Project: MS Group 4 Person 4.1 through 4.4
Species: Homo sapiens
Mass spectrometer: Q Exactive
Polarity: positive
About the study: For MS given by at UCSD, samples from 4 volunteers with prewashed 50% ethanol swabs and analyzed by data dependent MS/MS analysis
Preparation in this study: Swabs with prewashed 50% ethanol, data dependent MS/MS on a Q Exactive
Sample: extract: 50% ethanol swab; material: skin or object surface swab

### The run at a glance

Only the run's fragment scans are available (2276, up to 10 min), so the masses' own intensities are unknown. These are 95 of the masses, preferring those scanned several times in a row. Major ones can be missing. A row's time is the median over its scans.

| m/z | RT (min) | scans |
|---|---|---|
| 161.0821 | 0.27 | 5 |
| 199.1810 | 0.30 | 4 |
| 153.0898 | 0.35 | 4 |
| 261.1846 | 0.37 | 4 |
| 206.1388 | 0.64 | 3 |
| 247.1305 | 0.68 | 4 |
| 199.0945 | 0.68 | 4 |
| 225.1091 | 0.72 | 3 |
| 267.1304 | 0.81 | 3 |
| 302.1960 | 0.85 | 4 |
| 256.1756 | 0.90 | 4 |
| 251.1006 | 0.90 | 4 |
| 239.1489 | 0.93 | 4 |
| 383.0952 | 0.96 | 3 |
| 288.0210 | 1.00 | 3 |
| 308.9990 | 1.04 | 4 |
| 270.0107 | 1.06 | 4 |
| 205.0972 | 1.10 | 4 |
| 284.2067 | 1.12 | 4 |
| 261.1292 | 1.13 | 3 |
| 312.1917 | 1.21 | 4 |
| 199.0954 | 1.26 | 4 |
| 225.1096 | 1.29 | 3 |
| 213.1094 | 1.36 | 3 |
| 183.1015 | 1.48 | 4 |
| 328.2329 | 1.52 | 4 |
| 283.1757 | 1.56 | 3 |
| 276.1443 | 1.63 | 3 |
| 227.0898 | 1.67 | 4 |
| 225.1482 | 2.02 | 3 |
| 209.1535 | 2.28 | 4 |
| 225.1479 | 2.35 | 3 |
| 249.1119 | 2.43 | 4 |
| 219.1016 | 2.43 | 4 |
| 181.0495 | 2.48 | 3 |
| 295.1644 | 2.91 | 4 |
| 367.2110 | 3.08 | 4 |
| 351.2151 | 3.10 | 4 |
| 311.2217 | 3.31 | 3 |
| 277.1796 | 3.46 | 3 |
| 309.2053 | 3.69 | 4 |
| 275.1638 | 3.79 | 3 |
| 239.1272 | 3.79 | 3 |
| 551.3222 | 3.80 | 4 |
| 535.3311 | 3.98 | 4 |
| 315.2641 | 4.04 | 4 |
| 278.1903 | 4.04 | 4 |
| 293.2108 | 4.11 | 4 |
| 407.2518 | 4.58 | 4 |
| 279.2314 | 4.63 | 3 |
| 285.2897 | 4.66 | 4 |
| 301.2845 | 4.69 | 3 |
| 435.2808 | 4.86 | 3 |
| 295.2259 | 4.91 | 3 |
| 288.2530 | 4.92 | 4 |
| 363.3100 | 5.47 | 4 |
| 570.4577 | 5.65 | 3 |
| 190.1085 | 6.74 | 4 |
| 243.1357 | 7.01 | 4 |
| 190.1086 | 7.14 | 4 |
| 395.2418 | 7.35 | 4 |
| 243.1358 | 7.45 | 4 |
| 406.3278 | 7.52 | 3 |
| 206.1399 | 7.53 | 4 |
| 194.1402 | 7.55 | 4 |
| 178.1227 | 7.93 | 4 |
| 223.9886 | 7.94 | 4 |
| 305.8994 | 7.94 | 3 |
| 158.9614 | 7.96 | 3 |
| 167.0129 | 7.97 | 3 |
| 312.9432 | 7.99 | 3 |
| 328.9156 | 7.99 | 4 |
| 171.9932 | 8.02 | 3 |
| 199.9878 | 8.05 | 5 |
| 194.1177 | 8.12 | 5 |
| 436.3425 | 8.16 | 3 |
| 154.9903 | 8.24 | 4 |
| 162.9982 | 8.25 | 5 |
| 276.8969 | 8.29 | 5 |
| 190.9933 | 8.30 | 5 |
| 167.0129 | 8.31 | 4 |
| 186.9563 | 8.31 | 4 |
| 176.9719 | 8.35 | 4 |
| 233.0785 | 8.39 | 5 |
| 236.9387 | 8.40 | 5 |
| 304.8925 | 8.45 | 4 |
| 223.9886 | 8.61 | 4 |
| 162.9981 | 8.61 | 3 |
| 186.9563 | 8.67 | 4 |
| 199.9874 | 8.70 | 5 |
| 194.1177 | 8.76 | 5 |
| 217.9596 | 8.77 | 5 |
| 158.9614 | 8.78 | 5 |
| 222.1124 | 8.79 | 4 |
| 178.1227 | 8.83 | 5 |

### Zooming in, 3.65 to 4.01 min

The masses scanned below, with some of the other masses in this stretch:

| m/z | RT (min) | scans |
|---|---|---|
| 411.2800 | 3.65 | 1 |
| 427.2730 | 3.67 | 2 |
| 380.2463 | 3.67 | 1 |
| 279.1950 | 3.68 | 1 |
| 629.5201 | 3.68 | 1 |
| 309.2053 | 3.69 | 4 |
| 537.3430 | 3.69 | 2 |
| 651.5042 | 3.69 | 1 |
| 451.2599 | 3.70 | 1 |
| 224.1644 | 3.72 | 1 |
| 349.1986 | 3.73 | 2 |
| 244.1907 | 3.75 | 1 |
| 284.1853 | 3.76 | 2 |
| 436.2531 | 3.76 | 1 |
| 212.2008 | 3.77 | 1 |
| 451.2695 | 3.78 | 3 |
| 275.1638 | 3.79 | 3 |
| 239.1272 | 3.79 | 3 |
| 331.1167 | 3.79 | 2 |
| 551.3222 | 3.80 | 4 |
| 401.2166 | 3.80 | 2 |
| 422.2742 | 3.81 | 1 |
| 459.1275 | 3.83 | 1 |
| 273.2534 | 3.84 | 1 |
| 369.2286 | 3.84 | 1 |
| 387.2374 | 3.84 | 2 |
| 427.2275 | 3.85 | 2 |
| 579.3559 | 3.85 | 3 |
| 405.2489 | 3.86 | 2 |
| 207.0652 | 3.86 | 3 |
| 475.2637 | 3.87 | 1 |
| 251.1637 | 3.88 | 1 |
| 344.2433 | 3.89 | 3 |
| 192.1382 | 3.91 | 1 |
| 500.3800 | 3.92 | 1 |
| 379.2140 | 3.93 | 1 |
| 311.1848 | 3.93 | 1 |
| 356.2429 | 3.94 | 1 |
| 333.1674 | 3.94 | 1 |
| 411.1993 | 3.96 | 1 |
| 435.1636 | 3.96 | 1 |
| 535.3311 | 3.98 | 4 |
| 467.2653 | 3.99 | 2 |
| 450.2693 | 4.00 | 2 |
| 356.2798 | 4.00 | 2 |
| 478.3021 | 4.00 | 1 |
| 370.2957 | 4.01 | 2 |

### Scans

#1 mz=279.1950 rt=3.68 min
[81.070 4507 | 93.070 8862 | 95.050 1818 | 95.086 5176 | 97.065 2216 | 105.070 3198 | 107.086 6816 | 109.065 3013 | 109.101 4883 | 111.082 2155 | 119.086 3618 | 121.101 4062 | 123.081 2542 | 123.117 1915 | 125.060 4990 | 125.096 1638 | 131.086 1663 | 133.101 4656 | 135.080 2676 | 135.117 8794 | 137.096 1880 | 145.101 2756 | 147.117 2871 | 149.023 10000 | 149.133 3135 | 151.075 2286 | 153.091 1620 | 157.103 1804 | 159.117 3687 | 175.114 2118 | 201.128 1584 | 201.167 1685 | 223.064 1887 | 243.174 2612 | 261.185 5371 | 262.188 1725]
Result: The ion is C17H27O3+. Estimated probability 1.00.
Peak formulas, by exact mass: 261.185: C17H25O2+; 243.174: C17H23O+; 201.128: C14H17O+; 159.117: C12H15+; 153.091: C9H13O2+; 151.075: C9H11O2+; 149.133: C11H17+; 147.117: C11H15+; 145.101: C11H13+; 137.096: C9H13O+; 135.117: C10H15+; 135.080: C9H11O+; 133.101: C10H13+; 131.086: C10H11+; 125.096: C8H13O+; 125.060: C7H9O2+; 123.117: C9H15+; 123.081: C8H11O+; 121.101: C9H13+; 119.086: C9H11+; 109.101: C8H13+; 109.065: C7H9O+; 107.086: C8H11+; 105.070: C8H9+; 97.065: C6H9O+; 95.086: C7H11+; 95.050: C6H7O+; 93.070: C7H9+; 81.070: C6H9+

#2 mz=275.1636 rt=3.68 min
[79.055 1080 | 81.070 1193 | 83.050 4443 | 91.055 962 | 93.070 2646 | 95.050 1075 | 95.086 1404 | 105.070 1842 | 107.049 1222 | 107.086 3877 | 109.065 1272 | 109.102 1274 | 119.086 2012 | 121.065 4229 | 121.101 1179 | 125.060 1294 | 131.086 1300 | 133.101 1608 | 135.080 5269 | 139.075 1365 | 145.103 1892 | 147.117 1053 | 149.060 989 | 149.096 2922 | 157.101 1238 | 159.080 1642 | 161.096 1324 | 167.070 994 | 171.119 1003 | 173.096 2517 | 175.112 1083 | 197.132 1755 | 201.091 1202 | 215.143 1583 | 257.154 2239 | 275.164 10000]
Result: The ion is C17H23O3+. Estimated probability 1.00.
Peak formulas, by exact mass: 275.164: C17H23O3+ (precursor); 257.154: C17H21O2+; 215.143: C15H19O+; 201.091: C13H13O2+; 197.132: C15H17+; 175.112: C12H15O+; 173.096: C12H13O+; 167.070: C9H11O3+; 161.096: C11H13O+; 159.080: C11H11O+; 157.101: C12H13+; 149.096: C10H13O+; 149.060: C9H9O2+; 147.117: C11H15+; 139.075: C8H11O2+; 135.080: C9H11O+; 133.101: C10H13+; 131.086: C10H11+; 125.060: C7H9O2+; 121.101: C9H13+; 121.065: C8H9O+; 119.086: C9H11+; 109.102: C8H13+; 109.065: C7H9O+; 107.086: C8H11+; 107.049: C7H7O+; 105.070: C8H9+; 95.086: C7H11+; 95.050: C6H7O+; 93.070: C7H9+; 91.055: C7H7+; 83.050: C5H7O+; 81.070: C6H9+; 79.055: C6H7+

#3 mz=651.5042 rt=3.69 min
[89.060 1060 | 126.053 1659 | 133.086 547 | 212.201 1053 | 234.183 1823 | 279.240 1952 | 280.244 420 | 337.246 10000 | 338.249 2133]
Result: Ion formula probably C34H68N4NaO6+. Estimated probability 0.76. Likely class: Carboxylic acids and derivatives.
Peak formulas, by exact mass: 212.201: C13H26NO+; 126.053: C4H9NNaO2+

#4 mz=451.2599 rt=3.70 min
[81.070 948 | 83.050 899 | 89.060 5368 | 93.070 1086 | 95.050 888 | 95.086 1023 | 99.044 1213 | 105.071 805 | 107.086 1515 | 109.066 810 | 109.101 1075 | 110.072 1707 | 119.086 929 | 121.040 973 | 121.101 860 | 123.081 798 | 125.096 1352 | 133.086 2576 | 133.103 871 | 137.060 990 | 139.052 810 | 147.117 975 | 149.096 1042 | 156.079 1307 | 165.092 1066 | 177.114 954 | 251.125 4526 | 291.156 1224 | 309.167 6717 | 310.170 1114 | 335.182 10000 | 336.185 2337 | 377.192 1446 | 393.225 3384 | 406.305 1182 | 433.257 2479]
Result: By mass alone: 147.117 C11H15+, 133.086 C6H13O3+, 125.096 C8H13O+, 123.081 C8H11O+, 121.101 C9H13+, 119.086 C9H11+, 110.072 C5H8N3+, 109.101 C8H13+, 107.086 C8H11+, 99.044 C5H7O2+, 95.086 C7H11+, 95.050 C6H7O+, 93.070 C7H9+, 89.060 C4H9O2+, 83.050 C5H7O+, 81.070 C6H9+.

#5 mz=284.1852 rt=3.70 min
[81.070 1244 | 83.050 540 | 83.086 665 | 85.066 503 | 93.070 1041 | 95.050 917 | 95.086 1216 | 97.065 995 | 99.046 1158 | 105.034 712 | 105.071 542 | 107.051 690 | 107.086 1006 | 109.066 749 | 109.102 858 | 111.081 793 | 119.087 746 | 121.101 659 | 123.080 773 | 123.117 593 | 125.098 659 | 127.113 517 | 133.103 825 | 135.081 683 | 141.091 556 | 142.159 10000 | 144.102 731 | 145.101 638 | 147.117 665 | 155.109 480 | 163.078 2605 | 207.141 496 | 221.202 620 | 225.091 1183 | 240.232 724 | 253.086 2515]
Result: The ion is C15H26NO4+. Estimated probability 0.99.
Peak formulas, by exact mass: 147.117: C11H15+; 145.101: C11H13+; 141.091: C8H13O2+; 135.081: C9H11O+; 123.117: C9H15+; 123.080: C8H11O+; 121.101: C9H13+; 111.081: C7H11O+; 109.102: C8H13+; 107.086: C8H11+; 105.034: C7H5O+; 97.065: C6H9O+; 95.086: C7H11+; 95.050: C6H7O+; 93.070: C7H9+; 83.086: C6H11+; 81.070: C6H9+

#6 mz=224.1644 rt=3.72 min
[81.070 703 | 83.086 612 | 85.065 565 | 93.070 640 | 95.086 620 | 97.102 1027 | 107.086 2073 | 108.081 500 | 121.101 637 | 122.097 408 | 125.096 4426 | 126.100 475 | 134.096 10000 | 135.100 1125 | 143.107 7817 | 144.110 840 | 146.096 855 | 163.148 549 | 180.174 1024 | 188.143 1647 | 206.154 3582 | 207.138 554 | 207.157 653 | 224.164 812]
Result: Likely formula C13H21NO2 ([M+H]+, ion C13H22NO2+). Estimated probability 0.98.
Peak formulas, by exact mass: 224.164: C13H22NO2+ (precursor); 207.138: C13H19O2+; 206.154: C13H20NO+; 188.143: C13H18N+; 180.174: C12H22N+; 163.148: C12H19+; 146.096: C10H12N+; 143.107: C8H15O2+; 134.096: C9H12N+; 125.096: C8H13O+; 122.097: C8H12N+; 121.101: C9H13+; 108.081: C7H10N+; 107.086: C8H11+; 97.102: C7H13+; 95.086: C7H11+; 93.070: C7H9+; 85.065: C5H9O+; 83.086: C6H11+; 81.070: C6H9+

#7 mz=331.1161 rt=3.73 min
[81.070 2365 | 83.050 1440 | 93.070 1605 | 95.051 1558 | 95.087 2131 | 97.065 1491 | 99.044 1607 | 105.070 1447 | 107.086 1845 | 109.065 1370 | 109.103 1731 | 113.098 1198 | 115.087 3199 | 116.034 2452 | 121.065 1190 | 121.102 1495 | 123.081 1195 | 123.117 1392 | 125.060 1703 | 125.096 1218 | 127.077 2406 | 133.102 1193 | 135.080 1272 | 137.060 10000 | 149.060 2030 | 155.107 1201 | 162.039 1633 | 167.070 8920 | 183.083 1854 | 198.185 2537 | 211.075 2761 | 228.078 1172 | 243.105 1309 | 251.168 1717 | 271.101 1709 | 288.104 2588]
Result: By mass alone: 155.107 C9H15O2+, 133.102 C10H13+, 125.096 C8H13O+, 125.060 C7H9O2+, 123.117 C9H15+, 123.081 C8H11O+, 121.102 C9H13+, 121.065 C8H9O+, 116.034 C4H6NO3+, 115.087 C5H11N2O+, 109.065 C7H9O+, 107.086 C8H11+, 105.070 C8H9+, 99.044 C5H7O2+, 97.065 C6H9O+, 93.070 C7H9+, 83.050 C5H7O+, 81.070 C6H9+.

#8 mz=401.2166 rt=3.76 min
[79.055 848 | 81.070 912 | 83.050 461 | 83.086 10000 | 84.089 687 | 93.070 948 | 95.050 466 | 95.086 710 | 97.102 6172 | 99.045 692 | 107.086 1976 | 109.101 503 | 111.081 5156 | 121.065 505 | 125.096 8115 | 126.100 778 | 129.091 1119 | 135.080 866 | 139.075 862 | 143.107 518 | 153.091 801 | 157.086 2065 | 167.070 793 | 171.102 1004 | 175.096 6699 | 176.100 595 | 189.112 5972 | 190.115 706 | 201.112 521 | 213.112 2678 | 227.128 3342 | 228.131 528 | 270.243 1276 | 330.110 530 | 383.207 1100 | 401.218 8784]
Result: Ion formula probably C20H33O8+. Estimated probability 0.70.
Peak formulas, by exact mass: 401.218: C20H33O8+ (precursor); 383.207: C20H31O7+; 227.128: C12H19O4+; 213.112: C11H17O4+; 201.112: C10H17O4+; 189.112: C9H17O4+; 175.096: C8H15O4+; 171.102: C9H15O3+; 167.070: C9H11O3+; 157.086: C8H13O3+; 153.091: C9H13O2+; 143.107: C8H15O2+; 139.075: C8H11O2+; 135.080: C9H11O+; 129.091: C7H13O2+; 125.096: C8H13O+; 121.065: C8H9O+; 111.081: C7H11O+; 109.101: C8H13+; 107.086: C8H11+; 99.045: C5H7O2+; 97.102: C7H13+; 95.086: C7H11+; 95.050: C6H7O+; 93.070: C7H9+; 83.086: C6H11+; 83.050: C5H7O+; 81.070: C6H9+; 79.055: C6H7+

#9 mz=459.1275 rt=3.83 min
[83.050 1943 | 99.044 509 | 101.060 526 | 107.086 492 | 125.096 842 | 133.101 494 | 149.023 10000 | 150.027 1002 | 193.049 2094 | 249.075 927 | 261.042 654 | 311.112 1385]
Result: By mass alone: 125.096 C8H13O+, 101.060 C5H9O2+, 99.044 C5H7O2+, 83.050 C5H7O+. Formula candidates: C17H24N4O9P+, score 0.14.

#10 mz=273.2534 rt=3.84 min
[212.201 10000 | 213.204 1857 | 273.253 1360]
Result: The ion is C15H33N2O2+. Estimated probability 0.99.
Peak formulas, by exact mass: 273.253: C15H33N2O2+ (precursor); 212.201: C13H26NO+

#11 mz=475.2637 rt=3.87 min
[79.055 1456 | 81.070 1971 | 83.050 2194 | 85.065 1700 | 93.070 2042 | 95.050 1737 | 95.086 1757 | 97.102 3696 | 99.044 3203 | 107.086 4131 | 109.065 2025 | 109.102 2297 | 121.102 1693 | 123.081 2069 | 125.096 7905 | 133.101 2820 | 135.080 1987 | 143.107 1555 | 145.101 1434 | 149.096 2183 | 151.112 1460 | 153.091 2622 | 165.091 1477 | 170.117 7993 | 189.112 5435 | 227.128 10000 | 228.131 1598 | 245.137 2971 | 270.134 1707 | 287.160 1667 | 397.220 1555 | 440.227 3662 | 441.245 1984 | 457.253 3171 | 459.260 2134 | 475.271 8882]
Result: Mass differences fit H2O to 457.253, H2O + NH3 to 440.227. By mass alone: 151.112 C10H15O+, 149.096 C10H13O+, 145.101 C11H13+, 133.101 C10H13+, 125.096 C8H13O+, 123.081 C8H11O+, 121.102 C9H13+, 109.102 C8H13+, 109.065 C7H9O+, 107.086 C8H11+, 99.044 C5H7O2+, 97.102 C7H13+, 95.086 C7H11+, 95.050 C6H7O+, 93.070 C7H9+, 85.065 C5H9O+, 83.050 C5H7O+, 81.070 C6H9+, 79.055 C6H7+. Formula candidates: C22H39N2O9+, score 0.42; C26H39N2O4S+, score 0.08.

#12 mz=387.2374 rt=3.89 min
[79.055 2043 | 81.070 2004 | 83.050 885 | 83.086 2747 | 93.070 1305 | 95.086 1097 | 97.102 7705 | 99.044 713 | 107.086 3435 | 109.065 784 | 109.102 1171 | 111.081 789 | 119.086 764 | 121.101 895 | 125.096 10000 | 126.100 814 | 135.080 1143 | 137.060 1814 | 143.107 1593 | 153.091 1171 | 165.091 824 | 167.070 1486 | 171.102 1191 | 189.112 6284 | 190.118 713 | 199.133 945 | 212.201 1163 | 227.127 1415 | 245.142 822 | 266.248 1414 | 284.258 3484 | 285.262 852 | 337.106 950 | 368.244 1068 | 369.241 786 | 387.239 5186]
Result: The ion is C20H35O7+. Estimated probability 0.97.
Peak formulas, by exact mass: 387.239: C20H35O7+ (precursor); 227.127: C12H19O4+; 199.133: C11H19O3+; 189.112: C9H17O4+; 171.102: C9H15O3+; 167.070: C9H11O3+; 165.091: C10H13O2+; 153.091: C9H13O2+; 143.107: C8H15O2+; 137.060: C8H9O2+; 135.080: C9H11O+; 125.096: C8H13O+; 121.101: C9H13+; 119.086: C9H11+; 111.081: C7H11O+; 109.102: C8H13+; 109.065: C7H9O+; 107.086: C8H11+; 99.044: C5H7O2+; 97.102: C7H13+; 95.086: C7H11+; 93.070: C7H9+; 83.086: C6H11+; 83.050: C5H7O+; 81.070: C6H9+; 79.055: C6H7+

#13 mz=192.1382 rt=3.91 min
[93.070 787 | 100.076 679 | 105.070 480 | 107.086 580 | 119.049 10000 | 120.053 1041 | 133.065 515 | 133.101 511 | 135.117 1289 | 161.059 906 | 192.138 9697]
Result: The ion is C12H18NO+. Estimated probability 1.00.
Peak formulas, by exact mass: 192.138: C12H18NO+ (precursor); 135.117: C10H15+; 133.101: C10H13+; 133.065: C9H9O+; 119.049: C8H7O+; 107.086: C8H11+; 105.070: C8H9+; 100.076: C5H10NO+; 93.070: C7H9+

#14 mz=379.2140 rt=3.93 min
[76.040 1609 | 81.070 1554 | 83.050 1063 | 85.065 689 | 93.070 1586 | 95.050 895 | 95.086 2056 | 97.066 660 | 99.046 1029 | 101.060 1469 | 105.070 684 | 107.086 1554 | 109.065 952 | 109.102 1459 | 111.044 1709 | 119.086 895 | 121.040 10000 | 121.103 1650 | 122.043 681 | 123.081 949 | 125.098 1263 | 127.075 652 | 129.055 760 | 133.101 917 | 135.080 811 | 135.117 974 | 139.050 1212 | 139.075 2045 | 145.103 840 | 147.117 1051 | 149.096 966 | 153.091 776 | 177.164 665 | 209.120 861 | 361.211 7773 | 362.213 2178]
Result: By mass alone: 147.117 C11H15+, 139.050 C6H7N2O2+, 135.117 C10H15+, 135.080 C9H11O+, 133.101 C10H13+, 129.055 C6H9O3+, 127.075 C7H11O2+, 123.081 C8H11O+, 119.086 C9H11+, 111.044 C6H7O2+, 109.102 C8H13+, 109.065 C7H9O+, 107.086 C8H11+, 105.070 C8H9+, 101.060 C5H9O2+, 95.086 C7H11+, 95.050 C6H7O+, 93.070 C7H9+, 85.065 C5H9O+, 83.050 C5H7O+, 81.070 C6H9+, 76.040 C2H6NO2+.

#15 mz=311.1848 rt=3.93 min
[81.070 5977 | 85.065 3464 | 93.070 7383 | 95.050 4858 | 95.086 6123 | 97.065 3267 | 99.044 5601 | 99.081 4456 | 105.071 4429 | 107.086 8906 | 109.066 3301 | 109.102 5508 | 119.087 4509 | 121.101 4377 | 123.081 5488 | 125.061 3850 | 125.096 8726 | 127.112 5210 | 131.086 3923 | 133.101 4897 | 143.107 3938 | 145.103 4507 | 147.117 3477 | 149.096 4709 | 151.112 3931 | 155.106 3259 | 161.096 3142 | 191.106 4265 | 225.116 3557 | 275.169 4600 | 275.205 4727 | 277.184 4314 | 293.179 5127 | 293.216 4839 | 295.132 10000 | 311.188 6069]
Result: By mass alone: 149.096 C10H13O+, 147.117 C11H15+, 133.101 C10H13+, 131.086 C10H11+, 127.112 C8H15O+, 125.096 C8H13O+, 123.081 C8H11O+, 121.101 C9H13+, 109.102 C8H13+, 107.086 C8H11+, 99.081 C6H11O+, 99.044 C5H7O2+, 97.065 C6H9O+, 95.086 C7H11+, 95.050 C6H7O+, 93.070 C7H9+, 85.065 C5H9O+, 81.070 C6H9+.

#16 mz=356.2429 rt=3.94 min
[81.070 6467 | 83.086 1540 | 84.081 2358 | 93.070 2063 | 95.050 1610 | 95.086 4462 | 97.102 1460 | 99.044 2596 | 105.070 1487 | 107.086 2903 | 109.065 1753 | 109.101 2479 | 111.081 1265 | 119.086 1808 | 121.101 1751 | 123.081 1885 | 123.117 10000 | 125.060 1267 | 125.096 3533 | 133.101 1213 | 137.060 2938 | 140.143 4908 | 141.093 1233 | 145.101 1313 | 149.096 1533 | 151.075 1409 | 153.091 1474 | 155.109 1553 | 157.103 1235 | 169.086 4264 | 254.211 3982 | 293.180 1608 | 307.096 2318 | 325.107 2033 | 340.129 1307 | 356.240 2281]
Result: Ion formula probably C19H34NO5+. Estimated probability 0.83.
Peak formulas, by exact mass: 356.240: C19H34NO5+ (precursor); 254.211: C15H28NO2+; 169.086: C9H13O3+; 153.091: C9H13O2+; 151.075: C9H11O2+; 149.096: C10H13O+; 145.101: C11H13+; 140.143: C9H18N+; 137.060: C8H9O2+; 133.101: C10H13+; 125.096: C8H13O+; 125.060: C7H9O2+; 123.117: C9H15+; 123.081: C8H11O+; 121.101: C9H13+; 119.086: C9H11+; 111.081: C7H11O+; 109.101: C8H13+; 109.065: C7H9O+; 107.086: C8H11+; 105.070: C8H9+; 99.044: C5H7O2+; 97.102: C7H13+; 95.086: C7H11+; 95.050: C6H7O+; 93.070: C7H9+; 84.081: C5H10N+; 83.086: C6H11+; 81.070: C6H9+

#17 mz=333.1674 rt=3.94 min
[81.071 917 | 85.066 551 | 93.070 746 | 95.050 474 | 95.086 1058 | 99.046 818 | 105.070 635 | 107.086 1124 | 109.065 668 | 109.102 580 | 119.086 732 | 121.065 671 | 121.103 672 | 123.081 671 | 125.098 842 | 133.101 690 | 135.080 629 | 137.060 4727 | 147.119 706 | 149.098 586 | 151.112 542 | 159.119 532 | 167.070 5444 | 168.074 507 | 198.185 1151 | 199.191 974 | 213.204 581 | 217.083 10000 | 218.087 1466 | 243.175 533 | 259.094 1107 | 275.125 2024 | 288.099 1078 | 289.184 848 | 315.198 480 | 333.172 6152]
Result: By mass alone: 151.112 C10H15O+, 135.080 C9H11O+, 133.101 C10H13+, 123.081 C8H11O+, 121.065 C8H9O+, 119.086 C9H11+, 109.102 C8H13+, 109.065 C7H9O+, 107.086 C8H11+, 105.070 C8H9+, 95.086 C7H11+, 93.070 C7H9+, 81.071 C6H9+.

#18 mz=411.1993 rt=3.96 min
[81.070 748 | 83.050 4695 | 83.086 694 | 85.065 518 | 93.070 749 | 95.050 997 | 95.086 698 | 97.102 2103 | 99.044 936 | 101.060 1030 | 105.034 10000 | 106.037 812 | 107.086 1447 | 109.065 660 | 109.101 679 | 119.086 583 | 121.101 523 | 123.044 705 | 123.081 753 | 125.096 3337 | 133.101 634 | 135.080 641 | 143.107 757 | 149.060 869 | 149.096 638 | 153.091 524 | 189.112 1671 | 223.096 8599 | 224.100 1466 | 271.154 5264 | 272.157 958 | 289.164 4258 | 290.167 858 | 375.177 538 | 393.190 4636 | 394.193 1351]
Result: Mass differences fit H2O to 393.190. By mass alone: 133.101 C10H13+, 125.096 C8H13O+, 123.081 C8H11O+, 123.044 C7H7O2+, 121.101 C9H13+, 119.086 C9H11+, 109.101 C8H13+, 109.065 C7H9O+, 107.086 C8H11+, 101.060 C5H9O2+, 99.044 C5H7O2+, 97.102 C7H13+, 95.086 C7H11+, 95.050 C6H7O+, 93.070 C7H9+, 85.065 C5H9O+, 83.086 C6H11+, 83.050 C5H7O+, 81.070 C6H9+.

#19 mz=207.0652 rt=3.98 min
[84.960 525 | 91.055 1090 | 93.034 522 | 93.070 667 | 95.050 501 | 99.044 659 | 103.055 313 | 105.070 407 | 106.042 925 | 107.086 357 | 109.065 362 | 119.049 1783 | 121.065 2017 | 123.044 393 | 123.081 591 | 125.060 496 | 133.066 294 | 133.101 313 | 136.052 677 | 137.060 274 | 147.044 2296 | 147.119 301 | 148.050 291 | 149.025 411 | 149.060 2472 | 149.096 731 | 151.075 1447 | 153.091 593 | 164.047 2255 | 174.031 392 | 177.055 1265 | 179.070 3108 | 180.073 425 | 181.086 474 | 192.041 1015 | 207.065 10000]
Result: The ion is C11H11O4+. Estimated probability 1.00.
Peak formulas, by exact mass: 207.065: C11H11O4+ (precursor); 192.041: C10H8O4+•; 179.070: C10H11O3+; 177.055: C10H9O3+; 174.031: C10H6O3+•; 164.047: C9H8O3+•; 151.075: C9H11O2+; 149.060: C9H9O2+; 147.044: C9H7O2+; 137.060: C8H9O2+; 136.052: C8H8O2+•; 125.060: C7H9O2+; 123.081: C8H11O+; 123.044: C7H7O2+; 121.065: C8H9O+; 119.049: C8H7O+; 109.065: C7H9O+; 107.086: C8H11+; 106.042: C7H6O+•; 105.070: C8H9+; 103.055: C8H7+; 99.044: C5H7O2+; 95.050: C6H7O+; 93.070: C7H9+; 93.034: C6H5O+; 91.055: C7H7+

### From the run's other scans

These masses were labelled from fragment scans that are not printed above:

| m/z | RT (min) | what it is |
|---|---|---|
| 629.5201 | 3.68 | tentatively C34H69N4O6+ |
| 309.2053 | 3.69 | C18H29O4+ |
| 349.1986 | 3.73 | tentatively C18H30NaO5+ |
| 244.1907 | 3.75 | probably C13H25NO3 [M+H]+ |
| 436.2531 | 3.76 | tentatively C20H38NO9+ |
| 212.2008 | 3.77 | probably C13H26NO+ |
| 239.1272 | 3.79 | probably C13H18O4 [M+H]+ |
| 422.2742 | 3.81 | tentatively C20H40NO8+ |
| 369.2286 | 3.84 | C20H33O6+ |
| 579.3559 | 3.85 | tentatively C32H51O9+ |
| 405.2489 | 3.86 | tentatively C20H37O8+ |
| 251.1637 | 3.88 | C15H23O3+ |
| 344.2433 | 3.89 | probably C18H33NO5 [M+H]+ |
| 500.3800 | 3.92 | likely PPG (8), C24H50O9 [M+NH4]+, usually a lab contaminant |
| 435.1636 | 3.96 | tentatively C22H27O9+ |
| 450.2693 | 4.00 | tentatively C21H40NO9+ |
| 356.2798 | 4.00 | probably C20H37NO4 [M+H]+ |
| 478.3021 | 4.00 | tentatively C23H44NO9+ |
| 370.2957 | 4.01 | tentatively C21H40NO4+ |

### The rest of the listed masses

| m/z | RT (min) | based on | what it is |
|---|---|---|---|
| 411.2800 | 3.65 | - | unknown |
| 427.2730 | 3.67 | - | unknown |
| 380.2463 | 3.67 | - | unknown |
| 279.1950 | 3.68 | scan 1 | C17H27O3+ |
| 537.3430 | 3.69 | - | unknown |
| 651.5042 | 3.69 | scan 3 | tentatively C34H68N4NaO6+ |
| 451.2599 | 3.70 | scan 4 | unknown |
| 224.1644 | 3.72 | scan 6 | probably C13H21NO2 [M+H]+ |
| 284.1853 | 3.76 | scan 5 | C15H26NO4+ |
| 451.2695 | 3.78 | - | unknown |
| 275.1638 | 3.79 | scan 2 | C17H23O3+ |
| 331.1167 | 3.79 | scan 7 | unknown |
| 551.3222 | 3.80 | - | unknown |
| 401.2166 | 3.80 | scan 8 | tentatively C20H33O8+ |
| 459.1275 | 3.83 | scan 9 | unknown |
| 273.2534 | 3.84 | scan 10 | C15H33N2O2+ |
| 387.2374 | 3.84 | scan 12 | C20H35O7+ |
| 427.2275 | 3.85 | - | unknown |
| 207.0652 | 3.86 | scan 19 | C11H11O4+ |
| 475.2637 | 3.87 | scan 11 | unknown |
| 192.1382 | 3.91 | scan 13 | C12H18NO+ |
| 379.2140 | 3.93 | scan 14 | unknown |
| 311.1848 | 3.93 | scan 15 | unknown |
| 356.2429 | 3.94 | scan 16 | tentatively C19H34NO5+ |
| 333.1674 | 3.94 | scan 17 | unknown |
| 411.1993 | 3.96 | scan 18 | unknown |
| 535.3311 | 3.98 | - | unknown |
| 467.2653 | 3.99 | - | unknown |